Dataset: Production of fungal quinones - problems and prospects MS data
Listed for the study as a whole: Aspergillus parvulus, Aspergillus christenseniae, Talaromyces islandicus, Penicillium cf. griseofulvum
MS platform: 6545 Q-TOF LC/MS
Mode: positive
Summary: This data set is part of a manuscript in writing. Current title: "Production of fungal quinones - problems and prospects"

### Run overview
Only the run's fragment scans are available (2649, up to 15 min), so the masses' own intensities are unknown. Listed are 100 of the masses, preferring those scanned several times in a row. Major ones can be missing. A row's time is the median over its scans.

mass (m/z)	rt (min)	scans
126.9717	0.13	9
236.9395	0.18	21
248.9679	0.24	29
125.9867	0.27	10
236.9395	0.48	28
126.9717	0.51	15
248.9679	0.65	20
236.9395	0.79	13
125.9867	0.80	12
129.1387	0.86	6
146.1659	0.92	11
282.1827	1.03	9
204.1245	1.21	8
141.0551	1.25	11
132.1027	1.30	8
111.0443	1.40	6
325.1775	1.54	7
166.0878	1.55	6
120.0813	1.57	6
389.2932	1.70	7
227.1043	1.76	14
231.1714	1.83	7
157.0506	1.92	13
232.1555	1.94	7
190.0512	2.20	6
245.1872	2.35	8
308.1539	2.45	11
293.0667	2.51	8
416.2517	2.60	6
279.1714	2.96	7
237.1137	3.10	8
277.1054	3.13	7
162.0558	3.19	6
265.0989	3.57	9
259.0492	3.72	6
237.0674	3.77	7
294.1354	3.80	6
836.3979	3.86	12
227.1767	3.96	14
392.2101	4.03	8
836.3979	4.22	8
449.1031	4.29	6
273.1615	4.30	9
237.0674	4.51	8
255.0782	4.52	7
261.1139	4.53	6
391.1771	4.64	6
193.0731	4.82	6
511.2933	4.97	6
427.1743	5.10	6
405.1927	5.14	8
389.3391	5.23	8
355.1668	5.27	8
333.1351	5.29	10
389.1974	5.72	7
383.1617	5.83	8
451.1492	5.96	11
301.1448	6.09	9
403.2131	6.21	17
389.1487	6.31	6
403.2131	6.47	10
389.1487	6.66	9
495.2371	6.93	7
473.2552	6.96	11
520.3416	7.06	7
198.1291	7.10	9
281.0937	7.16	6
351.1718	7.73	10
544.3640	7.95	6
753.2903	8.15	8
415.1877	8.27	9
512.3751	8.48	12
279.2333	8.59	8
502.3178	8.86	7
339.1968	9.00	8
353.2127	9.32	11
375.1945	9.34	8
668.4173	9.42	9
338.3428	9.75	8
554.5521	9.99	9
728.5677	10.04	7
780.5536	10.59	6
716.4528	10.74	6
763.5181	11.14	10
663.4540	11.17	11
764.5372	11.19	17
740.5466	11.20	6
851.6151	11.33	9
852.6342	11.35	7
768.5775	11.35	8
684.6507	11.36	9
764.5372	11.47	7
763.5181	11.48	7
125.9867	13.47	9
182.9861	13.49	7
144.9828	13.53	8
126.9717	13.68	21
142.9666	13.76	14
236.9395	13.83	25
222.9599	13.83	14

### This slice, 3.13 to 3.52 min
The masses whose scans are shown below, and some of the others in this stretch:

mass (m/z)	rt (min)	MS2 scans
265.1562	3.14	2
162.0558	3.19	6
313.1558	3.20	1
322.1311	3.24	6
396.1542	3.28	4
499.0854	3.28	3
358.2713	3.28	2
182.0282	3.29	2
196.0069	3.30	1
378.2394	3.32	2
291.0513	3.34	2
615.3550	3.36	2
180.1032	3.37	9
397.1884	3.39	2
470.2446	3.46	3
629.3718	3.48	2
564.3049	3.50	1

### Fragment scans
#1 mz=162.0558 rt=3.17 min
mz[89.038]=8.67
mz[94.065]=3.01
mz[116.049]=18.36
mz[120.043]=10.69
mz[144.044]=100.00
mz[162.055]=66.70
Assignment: Assigned product ions: 144.044 C9H6NO+, 120.043 C7H6NO+, 116.049 C8H6N+. Ion C9H8NO2+, likely [M+H]+ of C9H7NO2; structure open. Estimated probability 0.98.
Chance of each structure for C9H7NO2 [M+H]+:
- 2,4-Quinolinediol, Oc1cc(O)c2ccccc2n1, p=0.21
- 2,8-Quinolinediol, O=c1ccc2cccc(O)c2[nH]1, p=0.06
- quinoline-2,6-diol, Oc1ccc2nc(O)ccc2c1, p=0.04
- 7-hydroxy-1H-quinolin-2-one, O=c1ccc2ccc(O)cc2[nH]1, p=0.04
- none of these, p=0.65

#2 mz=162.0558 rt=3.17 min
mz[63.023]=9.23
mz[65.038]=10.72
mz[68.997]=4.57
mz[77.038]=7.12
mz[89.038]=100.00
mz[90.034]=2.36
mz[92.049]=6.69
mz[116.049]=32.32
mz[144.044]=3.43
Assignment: Peaks explained: 116.049 C8H6N+, 89.038 C7H5+, 65.038 C5H5+, 63.023 C5H3+. Tentatively 2,4-Quinolinediol, Oc1cc(O)c2ccccc2n1 (C9H7NO2, [M+H]+). Estimated probability 0.61. Class: Quinolines and derivatives.
Chance of each structure for C9H7NO2 [M+H]+:
- 2,4-Quinolinediol, Oc1cc(O)c2ccccc2n1, p=0.61
- 2,8-Quinolinediol, O=c1ccc2cccc(O)c2[nH]1, p=0.04
- none of these, p=0.35

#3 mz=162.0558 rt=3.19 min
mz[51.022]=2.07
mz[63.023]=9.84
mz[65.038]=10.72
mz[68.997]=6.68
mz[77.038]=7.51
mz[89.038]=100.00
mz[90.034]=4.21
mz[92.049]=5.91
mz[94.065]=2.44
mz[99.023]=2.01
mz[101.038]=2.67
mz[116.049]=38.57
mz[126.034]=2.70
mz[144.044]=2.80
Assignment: Peaks explained: 116.049 C8H6N+, 89.038 C7H5+, 77.038 C6H5+, 68.997 C3HO2+, 65.038 C5H5+, 63.023 C5H3+. Tentatively 2,4-Quinolinediol, Oc1cc(O)c2ccccc2n1 (C9H7NO2, [M+H]+). Estimated probability 0.61.
Chance of each structure for C9H7NO2 [M+H]+:
- 2,4-Quinolinediol, Oc1cc(O)c2ccccc2n1, p=0.61
- 2,8-Quinolinediol, O=c1ccc2cccc(O)c2[nH]1, p=0.04
- none of these, p=0.35

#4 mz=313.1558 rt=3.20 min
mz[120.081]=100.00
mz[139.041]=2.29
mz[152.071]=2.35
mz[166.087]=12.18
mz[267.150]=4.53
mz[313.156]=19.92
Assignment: Fragments: 267.150 C17H19N2O+, 166.087 C9H12NO2+, 120.081 C8H10N+. [M+H]+ of C18H20N2O3: Phe-Phe, NC(Cc1ccccc1)C(=O)NC(Cc1ccccc1)C(=O)O, or an isomer much like it. Estimated probability 0.94. Class: Carboxylic acids and derivatives.

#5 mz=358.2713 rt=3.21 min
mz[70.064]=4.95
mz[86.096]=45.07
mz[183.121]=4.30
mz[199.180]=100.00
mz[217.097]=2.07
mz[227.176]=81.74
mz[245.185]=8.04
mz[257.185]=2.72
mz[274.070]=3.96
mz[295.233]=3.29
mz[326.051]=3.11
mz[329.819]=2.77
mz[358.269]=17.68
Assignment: Peaks explained: 227.176 C12H23N2O2+, 199.180 C11H23N2O+, 86.096 C5H12N+. Ion C18H36N3O4+, likely [M+H]+ of C18H35N3O4; structure open. Estimated probability 0.95.
Chance of each structure for C18H35N3O4 [M+H]+:
- Leu-leu-leu, CC(C)CC(N)C(=O)NC(CC(C)C)C(=O)NC(CC(C)C)C(=O)O, p=0.15
- Ile-Ile-Ile, CCC(C)C(N)C(=O)NC(C(=O)NC(C(=O)O)C(C)CC)C(C)CC, p=0.04
- none of these, p=0.81

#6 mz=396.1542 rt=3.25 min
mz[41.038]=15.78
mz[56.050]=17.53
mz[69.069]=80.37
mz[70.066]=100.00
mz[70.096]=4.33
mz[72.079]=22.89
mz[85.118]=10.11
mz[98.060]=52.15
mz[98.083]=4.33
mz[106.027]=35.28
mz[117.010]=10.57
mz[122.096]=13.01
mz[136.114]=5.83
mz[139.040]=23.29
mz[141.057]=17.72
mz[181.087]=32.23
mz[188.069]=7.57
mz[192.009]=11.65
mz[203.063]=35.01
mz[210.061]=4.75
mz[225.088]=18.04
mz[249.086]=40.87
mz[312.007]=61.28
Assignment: Ion C19H23N3NaO5+, likely [M+Na]+ of C19H23N3O5; structure open. A better scan would help confirm this. Estimated probability 0.93.
Chance of each structure for C19H23N3O5 [M+Na]+:
- O=C1CCC(C(=O)N2CCCC2C(=O)NC(Cc2ccccc2)C(=O)O)N1 (in silico), p=0.13
- none of these, p=0.87

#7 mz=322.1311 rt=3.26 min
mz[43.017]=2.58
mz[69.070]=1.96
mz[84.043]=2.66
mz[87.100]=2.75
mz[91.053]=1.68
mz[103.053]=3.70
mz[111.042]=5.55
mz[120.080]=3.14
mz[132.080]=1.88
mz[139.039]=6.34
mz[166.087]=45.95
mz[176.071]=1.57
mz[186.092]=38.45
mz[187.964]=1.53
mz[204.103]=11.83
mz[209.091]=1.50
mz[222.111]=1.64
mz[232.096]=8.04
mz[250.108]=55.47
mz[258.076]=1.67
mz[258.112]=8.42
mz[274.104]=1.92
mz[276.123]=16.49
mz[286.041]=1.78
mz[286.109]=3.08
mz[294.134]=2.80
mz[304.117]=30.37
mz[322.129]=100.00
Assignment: Fragment formulas: 250.108 C13H16NO4+, 166.087 C9H12NO2+. Ion C16H20NO6+, likely [M+H]+ of C16H19NO6; structure open. Estimated probability 0.90. Class: Carboxylic acids and derivatives.

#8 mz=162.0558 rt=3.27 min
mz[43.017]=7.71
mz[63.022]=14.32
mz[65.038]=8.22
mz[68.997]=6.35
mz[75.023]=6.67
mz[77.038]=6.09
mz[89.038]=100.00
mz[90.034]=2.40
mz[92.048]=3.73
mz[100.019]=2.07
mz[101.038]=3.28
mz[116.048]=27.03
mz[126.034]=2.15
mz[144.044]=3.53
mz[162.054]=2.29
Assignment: Peaks explained: 116.048 C8H6N+, 89.038 C7H5+, 65.038 C5H5+, 63.022 C5H3+. Tentatively 2,4-Quinolinediol, Oc1cc(O)c2ccccc2n1 (C9H7NO2, [M+H]+). Estimated probability 0.60. Class: Quinolines and derivatives.
Chance of each structure for C9H7NO2 [M+H]+:
- 2,4-Quinolinediol, Oc1cc(O)c2ccccc2n1, p=0.60
- 2,8-Quinolinediol, O=c1ccc2cccc(O)c2[nH]1, p=0.04
- none of these, p=0.36

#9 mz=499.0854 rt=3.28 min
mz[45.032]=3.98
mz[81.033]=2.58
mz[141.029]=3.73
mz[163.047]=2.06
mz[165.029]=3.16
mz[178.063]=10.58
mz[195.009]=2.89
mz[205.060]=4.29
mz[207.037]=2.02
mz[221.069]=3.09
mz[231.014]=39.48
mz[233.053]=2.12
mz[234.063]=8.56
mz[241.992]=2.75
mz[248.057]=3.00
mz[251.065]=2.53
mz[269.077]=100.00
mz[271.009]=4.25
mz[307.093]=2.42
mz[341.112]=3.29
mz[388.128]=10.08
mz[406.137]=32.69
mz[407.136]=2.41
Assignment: Ion formula probably C20H23N2O9S2+. Estimated probability 0.66.
Chance of each structure for C20H22N2O9S2 [M+H]+:
- Pretrichodermamide A, COc1ccc(C2SSC34CC5(O)C(O)C=CC(O)C5ON3C(=O)C2NC4=O)c(O)c1OC, p=0.45
- none of these, p=0.55

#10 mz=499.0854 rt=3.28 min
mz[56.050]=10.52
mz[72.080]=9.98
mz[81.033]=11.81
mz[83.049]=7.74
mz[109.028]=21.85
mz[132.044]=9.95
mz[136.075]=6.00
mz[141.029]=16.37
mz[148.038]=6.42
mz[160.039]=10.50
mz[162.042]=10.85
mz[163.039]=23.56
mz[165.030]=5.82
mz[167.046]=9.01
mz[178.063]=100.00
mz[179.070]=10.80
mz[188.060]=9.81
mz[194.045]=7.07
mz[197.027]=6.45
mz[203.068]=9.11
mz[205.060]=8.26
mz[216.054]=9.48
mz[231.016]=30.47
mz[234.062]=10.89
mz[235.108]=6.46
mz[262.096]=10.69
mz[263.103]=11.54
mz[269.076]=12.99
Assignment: Low-mass fragments fit 141.029 C5H5N2O3+, 72.080 C4H10N+, 56.050 C3H6N+.

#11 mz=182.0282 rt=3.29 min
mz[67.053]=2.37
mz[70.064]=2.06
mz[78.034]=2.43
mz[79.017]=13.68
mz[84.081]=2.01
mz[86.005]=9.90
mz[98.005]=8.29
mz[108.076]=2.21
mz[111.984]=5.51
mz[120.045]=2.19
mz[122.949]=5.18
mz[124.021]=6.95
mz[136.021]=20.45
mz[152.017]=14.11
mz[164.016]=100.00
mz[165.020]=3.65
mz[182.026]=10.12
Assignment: Assigned ions: 164.016 C8H6NOS+, 152.017 C7H6NOS+, 136.021 C7H6NS+, 98.005 C4H4NS+, 86.005 C3H4NS+, 79.017 C5H3O+. Ion C8H8NO2S+, likely [M+H]+ of C8H7NO2S; structure open. Estimated probability 0.85.
Chance of each structure for C8H7NO2S [M+H]+:
- OCc1ccc(-c2nccs2)o1 (in silico), p=0.21
- none of these, p=0.79

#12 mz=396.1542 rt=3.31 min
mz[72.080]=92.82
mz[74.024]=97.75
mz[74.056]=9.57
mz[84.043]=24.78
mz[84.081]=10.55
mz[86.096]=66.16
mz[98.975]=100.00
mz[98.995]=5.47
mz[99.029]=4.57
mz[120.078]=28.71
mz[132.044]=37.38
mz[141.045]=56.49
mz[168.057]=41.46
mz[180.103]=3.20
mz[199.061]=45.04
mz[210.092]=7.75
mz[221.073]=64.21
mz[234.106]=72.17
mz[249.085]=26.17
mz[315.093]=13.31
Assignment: Ion C19H23N3NaO5+, likely [M+Na]+ of C19H23N3O5; structure open. A better scan would help confirm this. Estimated probability 0.92.
Chance of each structure for C19H23N3O5 [M+Na]+:
- O=C1CCC(C(=O)N2CCCC2C(=O)NC(Cc2ccccc2)C(=O)O)N1 (in silico), p=0.13
- none of these, p=0.87

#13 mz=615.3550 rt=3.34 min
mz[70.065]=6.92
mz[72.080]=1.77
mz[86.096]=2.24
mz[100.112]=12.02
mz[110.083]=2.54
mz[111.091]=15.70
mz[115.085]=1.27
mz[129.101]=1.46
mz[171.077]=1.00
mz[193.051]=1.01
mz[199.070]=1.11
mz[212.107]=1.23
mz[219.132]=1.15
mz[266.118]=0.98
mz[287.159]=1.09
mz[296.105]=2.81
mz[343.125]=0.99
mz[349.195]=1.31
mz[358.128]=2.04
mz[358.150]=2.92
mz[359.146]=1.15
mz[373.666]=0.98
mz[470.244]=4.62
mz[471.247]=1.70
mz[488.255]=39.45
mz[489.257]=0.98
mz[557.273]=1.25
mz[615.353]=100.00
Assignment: Low-mass fragments fit 111.091 C6H11N2+, 100.112 C6H14N+, 86.096 C5H12N+, 70.065 C4H8N+.

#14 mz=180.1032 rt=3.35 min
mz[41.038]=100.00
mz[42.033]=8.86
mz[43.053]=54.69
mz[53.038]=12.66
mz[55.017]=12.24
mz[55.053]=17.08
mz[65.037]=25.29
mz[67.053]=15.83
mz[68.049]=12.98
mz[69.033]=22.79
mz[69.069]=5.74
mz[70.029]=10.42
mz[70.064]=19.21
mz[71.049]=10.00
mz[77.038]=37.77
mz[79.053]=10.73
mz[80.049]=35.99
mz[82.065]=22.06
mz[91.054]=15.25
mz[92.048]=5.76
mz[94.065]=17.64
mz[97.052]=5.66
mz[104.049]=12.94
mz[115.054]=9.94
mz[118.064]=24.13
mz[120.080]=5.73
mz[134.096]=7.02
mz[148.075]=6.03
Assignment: Fragments: 77.038 C6H5+, 43.053 C3H7+, 41.038 C3H5+. Ion C10H14NO2+, likely [M+H]+ of C10H13NO2; structure open. Estimated probability 0.84.

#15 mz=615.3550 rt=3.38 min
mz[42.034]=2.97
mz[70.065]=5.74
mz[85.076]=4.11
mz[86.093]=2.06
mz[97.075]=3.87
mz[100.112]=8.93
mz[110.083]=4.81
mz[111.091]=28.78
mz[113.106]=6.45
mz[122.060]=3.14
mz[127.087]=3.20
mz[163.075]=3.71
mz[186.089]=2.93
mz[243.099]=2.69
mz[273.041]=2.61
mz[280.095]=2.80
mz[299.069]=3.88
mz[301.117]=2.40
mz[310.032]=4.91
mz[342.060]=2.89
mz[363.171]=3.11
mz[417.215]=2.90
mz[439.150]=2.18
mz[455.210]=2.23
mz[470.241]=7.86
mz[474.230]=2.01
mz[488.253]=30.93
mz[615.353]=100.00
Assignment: Low-mass fragments fit 113.106 C6H13N2+, 100.112 C6H14N+, 97.075 C5H9N2+, 85.076 C4H9N2+, 70.065 C4H8N+.

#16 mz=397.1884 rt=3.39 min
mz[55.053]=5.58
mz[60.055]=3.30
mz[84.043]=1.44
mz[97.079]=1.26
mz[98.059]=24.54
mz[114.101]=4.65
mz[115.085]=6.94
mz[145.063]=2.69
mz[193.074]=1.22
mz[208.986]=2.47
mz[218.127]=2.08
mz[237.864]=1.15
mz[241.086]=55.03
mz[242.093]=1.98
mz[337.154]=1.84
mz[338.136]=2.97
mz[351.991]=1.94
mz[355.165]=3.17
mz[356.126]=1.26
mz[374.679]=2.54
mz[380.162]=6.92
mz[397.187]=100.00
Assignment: Assigned ions: 380.162 C21H22N3O4+, 241.086 C15H13O3+, 98.059 C5H8NO+, 55.053 C4H7+. Ion C21H25N4O4+, likely [M+H]+ of C21H24N4O4; structure open. Estimated probability 0.77.

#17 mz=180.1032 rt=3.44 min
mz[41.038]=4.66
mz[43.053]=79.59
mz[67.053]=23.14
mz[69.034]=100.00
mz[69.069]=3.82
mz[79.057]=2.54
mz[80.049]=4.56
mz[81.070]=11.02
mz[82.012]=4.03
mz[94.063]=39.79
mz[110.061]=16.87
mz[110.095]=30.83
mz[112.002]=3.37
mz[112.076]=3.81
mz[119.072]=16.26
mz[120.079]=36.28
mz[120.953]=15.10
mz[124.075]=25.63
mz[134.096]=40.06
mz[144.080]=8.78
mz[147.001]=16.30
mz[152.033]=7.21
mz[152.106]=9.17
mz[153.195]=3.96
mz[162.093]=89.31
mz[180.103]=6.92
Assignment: Fragments: 134.096 C9H12N+, 120.079 C8H10N+, 69.034 C4H5O+, 43.053 C3H7+. Ion C10H14NO2+, likely [M+H]+ of C10H13NO2; structure open. Estimated probability 0.82.

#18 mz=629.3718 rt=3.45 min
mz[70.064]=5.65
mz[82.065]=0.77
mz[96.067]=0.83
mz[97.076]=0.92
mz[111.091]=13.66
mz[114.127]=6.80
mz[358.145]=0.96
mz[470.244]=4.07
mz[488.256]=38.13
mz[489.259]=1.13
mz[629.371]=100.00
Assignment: Low-mass fragments fit 114.127 C7H16N+, 111.091 C6H11N2+, 70.064 C4H8N+.

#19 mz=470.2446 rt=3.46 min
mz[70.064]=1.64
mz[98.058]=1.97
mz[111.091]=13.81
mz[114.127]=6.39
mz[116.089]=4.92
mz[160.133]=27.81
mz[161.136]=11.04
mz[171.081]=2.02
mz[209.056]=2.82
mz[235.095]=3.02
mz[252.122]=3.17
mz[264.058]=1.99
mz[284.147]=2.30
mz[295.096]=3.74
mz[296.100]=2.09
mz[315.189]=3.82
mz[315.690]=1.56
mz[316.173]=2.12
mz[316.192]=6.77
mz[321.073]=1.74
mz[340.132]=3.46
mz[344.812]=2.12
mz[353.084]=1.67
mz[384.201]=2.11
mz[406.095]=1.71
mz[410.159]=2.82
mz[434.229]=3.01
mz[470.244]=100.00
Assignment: Low-mass fragments fit 160.133 C8H18NO2+, 114.127 C7H16N+, 111.091 C6H11N2+, 70.064 C4H8N+.

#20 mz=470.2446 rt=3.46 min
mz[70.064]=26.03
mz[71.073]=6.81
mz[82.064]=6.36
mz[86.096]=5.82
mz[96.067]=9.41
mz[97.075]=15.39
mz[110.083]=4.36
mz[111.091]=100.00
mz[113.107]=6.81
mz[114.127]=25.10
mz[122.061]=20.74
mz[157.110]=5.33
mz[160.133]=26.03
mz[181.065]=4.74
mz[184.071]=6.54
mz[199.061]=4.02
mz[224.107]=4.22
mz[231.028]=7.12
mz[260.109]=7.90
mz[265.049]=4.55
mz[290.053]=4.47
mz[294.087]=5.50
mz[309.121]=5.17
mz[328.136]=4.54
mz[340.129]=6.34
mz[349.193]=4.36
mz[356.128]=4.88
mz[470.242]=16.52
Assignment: Low-mass fragments fit 122.061 C7H8NO+, 114.127 C7H16N+, 111.091 C6H11N2+, 97.075 C5H9N2+, 70.064 C4H8N+.

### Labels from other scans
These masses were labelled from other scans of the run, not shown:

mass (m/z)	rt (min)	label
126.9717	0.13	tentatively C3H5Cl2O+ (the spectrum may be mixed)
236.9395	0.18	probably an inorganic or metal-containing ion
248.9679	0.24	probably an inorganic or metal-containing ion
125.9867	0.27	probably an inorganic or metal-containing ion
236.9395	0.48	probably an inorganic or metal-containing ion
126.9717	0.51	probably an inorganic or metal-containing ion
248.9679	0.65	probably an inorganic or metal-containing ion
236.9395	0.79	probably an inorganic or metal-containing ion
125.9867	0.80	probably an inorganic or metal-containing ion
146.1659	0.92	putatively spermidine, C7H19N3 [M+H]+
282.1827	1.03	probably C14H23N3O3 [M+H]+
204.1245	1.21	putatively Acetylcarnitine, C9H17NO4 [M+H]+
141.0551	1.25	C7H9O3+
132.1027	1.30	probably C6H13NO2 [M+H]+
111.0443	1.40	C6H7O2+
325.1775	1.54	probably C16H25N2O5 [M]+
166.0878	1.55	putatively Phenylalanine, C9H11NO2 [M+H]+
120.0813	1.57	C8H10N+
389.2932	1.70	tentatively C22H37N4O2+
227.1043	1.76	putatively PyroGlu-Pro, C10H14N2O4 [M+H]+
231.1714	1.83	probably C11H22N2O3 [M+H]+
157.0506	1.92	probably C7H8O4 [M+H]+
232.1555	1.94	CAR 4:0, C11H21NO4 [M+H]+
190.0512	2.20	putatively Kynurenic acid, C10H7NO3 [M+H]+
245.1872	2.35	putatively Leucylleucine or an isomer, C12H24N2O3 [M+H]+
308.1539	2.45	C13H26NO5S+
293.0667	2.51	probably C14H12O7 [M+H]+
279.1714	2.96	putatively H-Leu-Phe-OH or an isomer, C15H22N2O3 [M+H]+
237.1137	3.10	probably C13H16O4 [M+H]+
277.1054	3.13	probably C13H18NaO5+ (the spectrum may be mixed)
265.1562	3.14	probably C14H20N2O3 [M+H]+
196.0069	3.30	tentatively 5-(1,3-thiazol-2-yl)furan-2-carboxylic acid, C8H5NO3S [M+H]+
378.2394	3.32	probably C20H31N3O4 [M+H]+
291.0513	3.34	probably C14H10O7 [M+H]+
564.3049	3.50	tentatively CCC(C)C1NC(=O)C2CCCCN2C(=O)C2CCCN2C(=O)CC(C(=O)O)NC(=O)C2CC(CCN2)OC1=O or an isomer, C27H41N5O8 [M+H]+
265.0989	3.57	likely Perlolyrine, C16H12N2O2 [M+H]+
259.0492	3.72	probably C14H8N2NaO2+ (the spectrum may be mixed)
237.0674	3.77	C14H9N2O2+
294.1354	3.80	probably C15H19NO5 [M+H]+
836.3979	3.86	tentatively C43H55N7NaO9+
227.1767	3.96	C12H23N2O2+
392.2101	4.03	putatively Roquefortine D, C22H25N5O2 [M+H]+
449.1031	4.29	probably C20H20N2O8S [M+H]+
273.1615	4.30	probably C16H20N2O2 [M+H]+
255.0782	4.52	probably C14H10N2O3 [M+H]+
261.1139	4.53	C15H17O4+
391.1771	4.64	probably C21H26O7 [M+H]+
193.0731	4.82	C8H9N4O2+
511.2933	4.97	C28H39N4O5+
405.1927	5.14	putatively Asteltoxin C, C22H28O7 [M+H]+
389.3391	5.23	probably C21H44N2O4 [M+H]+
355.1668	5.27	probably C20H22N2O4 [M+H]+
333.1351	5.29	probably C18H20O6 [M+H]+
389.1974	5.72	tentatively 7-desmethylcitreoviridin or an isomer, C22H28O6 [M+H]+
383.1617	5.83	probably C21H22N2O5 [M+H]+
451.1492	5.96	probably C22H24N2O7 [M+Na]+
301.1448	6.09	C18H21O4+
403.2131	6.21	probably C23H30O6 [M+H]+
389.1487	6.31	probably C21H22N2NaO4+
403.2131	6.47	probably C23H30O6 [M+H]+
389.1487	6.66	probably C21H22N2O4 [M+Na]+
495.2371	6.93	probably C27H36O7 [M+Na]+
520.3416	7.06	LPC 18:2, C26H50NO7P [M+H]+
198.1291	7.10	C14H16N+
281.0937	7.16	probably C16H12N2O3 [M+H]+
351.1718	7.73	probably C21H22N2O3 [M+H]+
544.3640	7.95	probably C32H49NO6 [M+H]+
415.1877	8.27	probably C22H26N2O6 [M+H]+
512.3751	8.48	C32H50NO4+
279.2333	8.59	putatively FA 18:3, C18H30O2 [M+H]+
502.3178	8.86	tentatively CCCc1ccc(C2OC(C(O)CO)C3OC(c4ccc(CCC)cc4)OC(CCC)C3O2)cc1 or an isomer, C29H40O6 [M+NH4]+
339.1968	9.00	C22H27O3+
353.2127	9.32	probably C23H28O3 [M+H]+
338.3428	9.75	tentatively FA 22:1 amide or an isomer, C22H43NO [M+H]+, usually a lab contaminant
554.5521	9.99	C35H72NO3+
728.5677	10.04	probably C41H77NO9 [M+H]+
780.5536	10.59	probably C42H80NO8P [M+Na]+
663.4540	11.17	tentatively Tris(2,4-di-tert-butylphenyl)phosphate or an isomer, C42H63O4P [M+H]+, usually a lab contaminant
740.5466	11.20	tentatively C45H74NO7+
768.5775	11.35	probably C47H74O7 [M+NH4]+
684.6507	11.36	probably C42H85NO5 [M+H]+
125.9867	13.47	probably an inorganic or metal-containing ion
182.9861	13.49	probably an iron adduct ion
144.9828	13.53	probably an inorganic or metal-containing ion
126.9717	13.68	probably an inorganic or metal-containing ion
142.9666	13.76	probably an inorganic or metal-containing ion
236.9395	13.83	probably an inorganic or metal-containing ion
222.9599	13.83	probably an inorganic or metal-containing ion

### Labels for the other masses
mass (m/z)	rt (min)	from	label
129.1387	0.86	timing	probably [M+H-NH3]+ of the molecule that gives 146.1659 (putatively spermidine)
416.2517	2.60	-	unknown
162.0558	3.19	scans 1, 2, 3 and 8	tentatively 2,4-Quinolinediol, C9H7NO2 [M+H]+
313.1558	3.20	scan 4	Phe-Phe or an isomer, C18H20N2O3 [M+H]+
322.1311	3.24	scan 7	probably C16H19NO6 [M+H]+
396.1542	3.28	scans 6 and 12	probably C19H23N3O5 [M+Na]+
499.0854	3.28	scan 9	tentatively C20H23N2O9S2+
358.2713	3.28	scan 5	probably C18H35N3O4 [M+H]+
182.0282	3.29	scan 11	probably C8H7NO2S [M+H]+
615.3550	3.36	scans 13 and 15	unknown
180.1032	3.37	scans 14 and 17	probably C10H13NO2 [M+H]+
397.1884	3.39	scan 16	probably C21H24N4O4 [M+H]+
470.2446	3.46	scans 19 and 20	unknown
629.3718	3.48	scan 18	unknown
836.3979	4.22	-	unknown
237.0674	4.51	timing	probably [M+H-H2O]+ of the molecule that gives 255.0782 (C14H10N2O3)
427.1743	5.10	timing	probably [M+Na]+ of the molecule that gives 405.1927 (putatively Asteltoxin C)
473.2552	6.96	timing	probably [M+H]+ of the molecule that gives 495.2371 (C27H36O7)
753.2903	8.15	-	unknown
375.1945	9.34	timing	probably [M+Na]+ of the molecule that gives 353.2127 (C23H28O3)
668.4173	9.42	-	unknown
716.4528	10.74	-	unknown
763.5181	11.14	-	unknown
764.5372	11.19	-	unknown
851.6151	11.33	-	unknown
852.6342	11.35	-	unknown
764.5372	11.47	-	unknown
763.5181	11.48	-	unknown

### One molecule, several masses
- At 0.92 min, 2 masses probably come from one molecule, putatively spermidine (C7H19N3): 146.1659 [M+H]+ and 129.1387 [M+H-NH3]+.
- At 4.52 min, 2 masses probably come from one molecule, C14H10N2O3: 255.0782 [M+H]+ and 237.0674 [M+H-H2O]+.
- At 5.14 min, 2 masses probably come from one molecule, putatively Asteltoxin C (C22H28O7): 405.1927 [M+H]+ and 427.1743 [M+Na]+.
- At 6.93 min, 2 masses probably come from one molecule, C27H36O7: 495.2371 [M+Na]+ and 473.2552 [M+H]+.
- At 9.32 min, 2 masses probably come from one molecule, C23H28O3: 353.2127 [M+H]+ and 375.1945 [M+Na]+.